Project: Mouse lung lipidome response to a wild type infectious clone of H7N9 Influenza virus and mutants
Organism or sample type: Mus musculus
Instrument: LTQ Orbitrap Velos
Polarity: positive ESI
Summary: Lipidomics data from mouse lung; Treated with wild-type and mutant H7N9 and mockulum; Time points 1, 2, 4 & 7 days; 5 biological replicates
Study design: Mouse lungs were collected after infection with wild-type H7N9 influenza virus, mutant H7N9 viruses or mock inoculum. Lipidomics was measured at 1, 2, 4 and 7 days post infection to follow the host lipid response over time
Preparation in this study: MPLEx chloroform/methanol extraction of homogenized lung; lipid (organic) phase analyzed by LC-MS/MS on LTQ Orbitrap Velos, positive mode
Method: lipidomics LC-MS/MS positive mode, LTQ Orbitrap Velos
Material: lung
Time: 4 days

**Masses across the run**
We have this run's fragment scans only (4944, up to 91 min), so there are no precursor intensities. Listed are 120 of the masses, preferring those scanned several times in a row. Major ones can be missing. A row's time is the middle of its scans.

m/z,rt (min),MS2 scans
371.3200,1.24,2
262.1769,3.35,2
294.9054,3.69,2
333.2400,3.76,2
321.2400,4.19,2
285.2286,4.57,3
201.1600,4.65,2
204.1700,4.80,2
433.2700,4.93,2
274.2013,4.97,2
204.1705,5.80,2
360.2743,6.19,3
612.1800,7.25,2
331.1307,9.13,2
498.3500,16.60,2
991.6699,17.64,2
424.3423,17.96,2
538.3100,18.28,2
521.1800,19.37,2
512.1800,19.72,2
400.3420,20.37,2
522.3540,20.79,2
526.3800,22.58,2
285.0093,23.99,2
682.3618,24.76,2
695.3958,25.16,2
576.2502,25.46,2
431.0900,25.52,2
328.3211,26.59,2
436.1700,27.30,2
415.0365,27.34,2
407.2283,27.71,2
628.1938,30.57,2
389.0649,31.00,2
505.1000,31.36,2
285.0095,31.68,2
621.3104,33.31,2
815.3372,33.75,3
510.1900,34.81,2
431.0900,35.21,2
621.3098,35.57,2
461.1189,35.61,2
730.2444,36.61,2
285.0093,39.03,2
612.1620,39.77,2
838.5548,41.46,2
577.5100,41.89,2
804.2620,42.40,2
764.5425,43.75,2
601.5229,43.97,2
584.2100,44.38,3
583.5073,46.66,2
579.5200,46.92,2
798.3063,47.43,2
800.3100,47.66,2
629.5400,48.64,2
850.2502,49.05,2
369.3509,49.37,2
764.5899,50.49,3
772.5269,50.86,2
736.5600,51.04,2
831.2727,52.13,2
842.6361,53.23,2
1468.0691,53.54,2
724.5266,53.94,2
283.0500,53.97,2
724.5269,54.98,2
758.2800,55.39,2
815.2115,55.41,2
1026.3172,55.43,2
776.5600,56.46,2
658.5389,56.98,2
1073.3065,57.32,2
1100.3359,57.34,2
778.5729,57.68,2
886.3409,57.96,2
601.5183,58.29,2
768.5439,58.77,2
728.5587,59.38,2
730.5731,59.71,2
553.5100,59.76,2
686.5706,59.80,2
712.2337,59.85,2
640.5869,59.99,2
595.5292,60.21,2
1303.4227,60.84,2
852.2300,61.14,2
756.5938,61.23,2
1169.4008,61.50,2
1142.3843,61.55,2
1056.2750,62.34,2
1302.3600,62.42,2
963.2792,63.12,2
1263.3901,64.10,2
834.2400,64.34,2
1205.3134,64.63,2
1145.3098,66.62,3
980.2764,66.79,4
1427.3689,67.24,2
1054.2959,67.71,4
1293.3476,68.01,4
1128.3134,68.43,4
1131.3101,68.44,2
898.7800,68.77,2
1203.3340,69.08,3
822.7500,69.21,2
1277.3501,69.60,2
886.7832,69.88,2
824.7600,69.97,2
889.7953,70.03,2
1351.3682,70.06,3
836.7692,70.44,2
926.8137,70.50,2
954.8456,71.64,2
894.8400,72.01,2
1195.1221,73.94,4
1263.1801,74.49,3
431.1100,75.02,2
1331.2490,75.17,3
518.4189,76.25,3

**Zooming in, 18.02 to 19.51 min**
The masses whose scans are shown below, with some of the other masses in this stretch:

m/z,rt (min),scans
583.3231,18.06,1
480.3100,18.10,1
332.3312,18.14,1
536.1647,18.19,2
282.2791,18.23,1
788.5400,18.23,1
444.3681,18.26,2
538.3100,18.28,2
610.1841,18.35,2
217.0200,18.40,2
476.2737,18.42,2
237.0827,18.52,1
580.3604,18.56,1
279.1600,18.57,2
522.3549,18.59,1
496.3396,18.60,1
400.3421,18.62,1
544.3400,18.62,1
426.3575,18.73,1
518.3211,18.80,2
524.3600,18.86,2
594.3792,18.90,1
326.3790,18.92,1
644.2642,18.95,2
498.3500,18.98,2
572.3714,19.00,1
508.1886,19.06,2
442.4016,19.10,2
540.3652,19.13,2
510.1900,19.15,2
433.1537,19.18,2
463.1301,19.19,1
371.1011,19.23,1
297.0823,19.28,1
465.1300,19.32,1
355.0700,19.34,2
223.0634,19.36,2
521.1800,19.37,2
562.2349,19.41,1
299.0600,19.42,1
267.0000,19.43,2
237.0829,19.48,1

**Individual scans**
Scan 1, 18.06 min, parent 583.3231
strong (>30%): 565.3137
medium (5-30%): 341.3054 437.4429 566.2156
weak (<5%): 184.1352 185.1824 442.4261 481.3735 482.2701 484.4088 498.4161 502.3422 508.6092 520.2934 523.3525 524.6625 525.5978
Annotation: Tentative composition C32H48NaO8+. (p = 0.80).
Peak formulas, by exact mass:
- 341.3054: C21H41O3+
- 565.3137: C32H46NaO7+

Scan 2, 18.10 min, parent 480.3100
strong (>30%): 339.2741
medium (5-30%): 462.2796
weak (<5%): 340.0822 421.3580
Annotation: Tentative composition C23H47NO7P+. A better scan would help confirm this.

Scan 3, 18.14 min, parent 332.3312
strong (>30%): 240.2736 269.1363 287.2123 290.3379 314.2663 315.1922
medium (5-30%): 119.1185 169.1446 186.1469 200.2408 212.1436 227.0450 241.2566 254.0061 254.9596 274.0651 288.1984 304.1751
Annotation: Tentative composition C23H42N+. Much of the strong signal is not assigned to this ion.

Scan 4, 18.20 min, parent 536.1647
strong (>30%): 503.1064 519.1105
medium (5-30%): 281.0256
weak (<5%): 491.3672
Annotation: Likely siloxane background ion. A better scan would help confirm this. (p = 0.93)

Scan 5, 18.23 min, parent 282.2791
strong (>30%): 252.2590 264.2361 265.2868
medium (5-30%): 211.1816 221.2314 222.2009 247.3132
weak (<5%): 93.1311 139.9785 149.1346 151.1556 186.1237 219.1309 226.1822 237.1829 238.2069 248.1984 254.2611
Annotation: Tentative composition C18H36NO+. A better scan would help confirm this. Much of the strong signal is not assigned to this ion.

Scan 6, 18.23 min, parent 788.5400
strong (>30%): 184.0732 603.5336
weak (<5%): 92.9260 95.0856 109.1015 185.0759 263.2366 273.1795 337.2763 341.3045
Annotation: Level 3: PS 36:2 | C42H78NO10P | [M+H]+.
Peak formulas, by exact mass:
- 603.5336: C39H71O4+

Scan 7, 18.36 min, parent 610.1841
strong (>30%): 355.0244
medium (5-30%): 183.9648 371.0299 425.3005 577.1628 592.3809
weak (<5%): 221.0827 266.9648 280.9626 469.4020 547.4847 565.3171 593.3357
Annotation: Likely siloxane background ion. A better scan would help confirm this. (p = 0.93)

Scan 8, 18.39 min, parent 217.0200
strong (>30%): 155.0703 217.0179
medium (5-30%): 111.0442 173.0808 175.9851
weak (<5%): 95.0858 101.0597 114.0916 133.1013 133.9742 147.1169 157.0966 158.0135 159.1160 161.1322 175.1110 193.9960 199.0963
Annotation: Formula: undetermined. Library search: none.

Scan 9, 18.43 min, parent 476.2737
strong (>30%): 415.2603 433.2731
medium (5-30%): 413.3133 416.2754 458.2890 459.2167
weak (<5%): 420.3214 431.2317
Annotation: A weak lead: LPE 16:0, C21H44NO7P, [M+Na]+. A better scan would help confirm this. (p = 0.57).
Peak formulas, by exact mass:
- 415.2603: C20H41NaO5P+

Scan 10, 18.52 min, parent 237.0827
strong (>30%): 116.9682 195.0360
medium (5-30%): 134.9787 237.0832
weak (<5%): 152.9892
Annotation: Likely inorganic or metal-containing ion. (p = 0.93)

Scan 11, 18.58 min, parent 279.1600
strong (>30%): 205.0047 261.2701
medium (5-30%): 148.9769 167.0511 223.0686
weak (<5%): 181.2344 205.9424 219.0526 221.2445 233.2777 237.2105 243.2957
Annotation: The ion is C16H23O4+. A better scan would help confirm this. Much of the strong signal is not assigned to this ion.

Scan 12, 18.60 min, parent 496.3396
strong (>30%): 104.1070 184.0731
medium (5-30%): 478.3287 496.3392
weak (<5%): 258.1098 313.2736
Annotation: [M+H]+ of LPC 16:0, C24H50NO7P (rule-based lipid annotation).
Peak formulas, by exact mass:
- 104.1070: C5H14NO+
- 184.0731: C5H15NO4P+
- 478.3287: C24H49NO6P+
- 496.3392: C24H51NO7P+ (precursor)

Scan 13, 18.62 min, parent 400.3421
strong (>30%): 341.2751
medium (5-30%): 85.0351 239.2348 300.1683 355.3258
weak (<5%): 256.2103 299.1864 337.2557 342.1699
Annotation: The ion is C23H46NO4+. Much of the strong signal is not assigned to this ion.

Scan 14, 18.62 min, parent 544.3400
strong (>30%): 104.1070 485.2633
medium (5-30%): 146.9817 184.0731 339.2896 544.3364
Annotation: C26H52NNaO7P+; most likely C26H52NO7P as [M+Na]+. No structure assigned. (p = 0.91). Likely class: Glycerophospholipids.
Peak formulas, by exact mass:
- 104.1070: C5H14NO+
- 146.9817: C2H5NaO4P+
- 339.2896: C21H39O3+
- 485.2633: C23H43NaO7P+
- 544.3364: C26H52NNaO7P+ (precursor)

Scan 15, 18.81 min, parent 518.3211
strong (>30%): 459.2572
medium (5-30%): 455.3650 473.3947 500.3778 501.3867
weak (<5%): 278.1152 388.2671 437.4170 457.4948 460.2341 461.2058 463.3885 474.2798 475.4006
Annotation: The ion is C24H50NNaO7P+. A better scan would help confirm this. Much of the strong signal is not assigned to this ion.

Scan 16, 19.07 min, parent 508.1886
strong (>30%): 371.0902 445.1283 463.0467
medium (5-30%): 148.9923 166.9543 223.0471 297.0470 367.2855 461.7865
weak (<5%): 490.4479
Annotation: Likely siloxane background ion. A better scan would help confirm this. (p = 0.93)

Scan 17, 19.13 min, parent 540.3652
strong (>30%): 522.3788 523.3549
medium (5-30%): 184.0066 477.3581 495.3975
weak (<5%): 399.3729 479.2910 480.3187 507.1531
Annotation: The ion is C26H55NO8P+. A better scan would help confirm this. Much of the strong signal is not assigned to this ion.

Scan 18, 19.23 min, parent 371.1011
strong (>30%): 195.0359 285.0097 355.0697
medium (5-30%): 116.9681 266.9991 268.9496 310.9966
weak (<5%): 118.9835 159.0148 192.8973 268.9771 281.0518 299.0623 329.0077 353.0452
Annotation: Likely siloxane background ion. (p = 0.95)

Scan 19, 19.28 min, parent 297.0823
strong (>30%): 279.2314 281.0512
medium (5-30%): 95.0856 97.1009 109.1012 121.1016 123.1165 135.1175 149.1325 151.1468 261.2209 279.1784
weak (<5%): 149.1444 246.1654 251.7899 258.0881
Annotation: Likely siloxane background ion. (p = 0.95)

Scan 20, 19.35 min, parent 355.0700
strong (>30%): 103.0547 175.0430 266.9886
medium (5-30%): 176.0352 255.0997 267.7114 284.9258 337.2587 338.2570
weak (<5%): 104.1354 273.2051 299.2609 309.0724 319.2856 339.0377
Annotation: Likely siloxane background ion. A better scan would help confirm this. (p = 0.93)

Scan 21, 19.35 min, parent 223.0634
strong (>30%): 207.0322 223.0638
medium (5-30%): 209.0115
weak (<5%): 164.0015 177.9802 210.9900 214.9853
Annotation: Likely siloxane background ion. (p = 0.95)

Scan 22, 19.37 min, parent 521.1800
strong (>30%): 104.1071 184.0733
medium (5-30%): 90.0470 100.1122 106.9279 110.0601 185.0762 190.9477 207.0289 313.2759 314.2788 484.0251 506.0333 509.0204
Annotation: By mass alone: 110.0601 C6H8NO+, 104.1071 C5H14NO+, 100.1122 C6H14N+. Commonly read as 104.1071 (choline), though other structures fit. Formula: undetermined. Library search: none.

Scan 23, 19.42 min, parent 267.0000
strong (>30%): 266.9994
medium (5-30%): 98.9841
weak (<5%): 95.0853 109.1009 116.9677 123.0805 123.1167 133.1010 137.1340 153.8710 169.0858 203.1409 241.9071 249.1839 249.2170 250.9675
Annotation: Likely inorganic or metal-containing ion. A better scan would help confirm this. (p = 0.78)

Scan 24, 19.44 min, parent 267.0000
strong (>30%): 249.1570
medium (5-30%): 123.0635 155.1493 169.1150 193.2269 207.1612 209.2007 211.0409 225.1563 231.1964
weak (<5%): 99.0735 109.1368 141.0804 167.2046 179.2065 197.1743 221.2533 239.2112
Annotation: Likely inorganic or metal-containing ion. A better scan would help confirm this. (p = 0.78)

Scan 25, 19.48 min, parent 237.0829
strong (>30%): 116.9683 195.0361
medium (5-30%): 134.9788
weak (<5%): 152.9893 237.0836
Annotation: Likely inorganic or metal-containing ion. (p = 0.93)

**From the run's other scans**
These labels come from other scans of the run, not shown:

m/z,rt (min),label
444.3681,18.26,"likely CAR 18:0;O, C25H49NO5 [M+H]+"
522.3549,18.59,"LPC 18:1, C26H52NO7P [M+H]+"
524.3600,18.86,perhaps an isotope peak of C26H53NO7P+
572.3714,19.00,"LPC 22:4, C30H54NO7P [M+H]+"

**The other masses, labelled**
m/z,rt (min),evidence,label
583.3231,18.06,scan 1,tentatively C32H48NaO8+
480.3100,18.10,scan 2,tentatively C23H47NO7P+
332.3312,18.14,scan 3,tentatively C23H42N+ (the spectrum may be mixed)
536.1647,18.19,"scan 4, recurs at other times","probably a siloxane background ion (perhaps background, or a peak's tail)"
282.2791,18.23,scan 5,tentatively C18H36NO+ (the spectrum may be mixed)
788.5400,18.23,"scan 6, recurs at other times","PS 36:2, C42H78NO10P [M+H]+ (perhaps background, or a peak's tail)"
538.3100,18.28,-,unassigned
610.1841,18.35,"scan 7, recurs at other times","probably a siloxane background ion (perhaps background, or a peak's tail)"
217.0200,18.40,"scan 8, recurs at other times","unassigned (perhaps background, or a peak's tail)"
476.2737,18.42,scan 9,"tentatively LPE 16:0, C21H44NO7P [M+Na]+"
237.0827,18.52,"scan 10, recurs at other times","probably an inorganic or metal-containing ion (perhaps background, or a peak's tail)"
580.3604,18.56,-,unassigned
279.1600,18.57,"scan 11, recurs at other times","probably C16H23O4+ (the spectrum may be mixed) (perhaps background, or a peak's tail)"
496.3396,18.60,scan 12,"LPC 16:0, C24H50NO7P [M+H]+"
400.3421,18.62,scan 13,probably C23H46NO4+ (the spectrum may be mixed)
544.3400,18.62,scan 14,probably C26H52NO7P [M+Na]+
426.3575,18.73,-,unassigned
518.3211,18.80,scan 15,probably C24H50NNaO7P+ (the spectrum may be mixed)
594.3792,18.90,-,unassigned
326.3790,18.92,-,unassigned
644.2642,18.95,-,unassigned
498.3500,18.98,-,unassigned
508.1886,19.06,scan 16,probably a siloxane background ion
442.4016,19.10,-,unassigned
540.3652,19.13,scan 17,probably C26H55NO8P+ (the spectrum may be mixed)
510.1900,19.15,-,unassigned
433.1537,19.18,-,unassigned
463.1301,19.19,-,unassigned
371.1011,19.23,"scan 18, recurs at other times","probably a siloxane background ion (perhaps background, or a peak's tail)"
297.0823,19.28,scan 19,probably a siloxane background ion
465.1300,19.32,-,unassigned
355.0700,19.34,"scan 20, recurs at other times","probably a siloxane background ion (perhaps background, or a peak's tail)"
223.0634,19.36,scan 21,probably a siloxane background ion
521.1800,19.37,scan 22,unassigned
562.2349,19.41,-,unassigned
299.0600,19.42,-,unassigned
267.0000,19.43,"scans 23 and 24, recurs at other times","probably an inorganic or metal-containing ion (perhaps background, or a peak's tail)"
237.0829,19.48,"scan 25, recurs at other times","probably an inorganic or metal-containing ion (perhaps background, or a peak's tail)"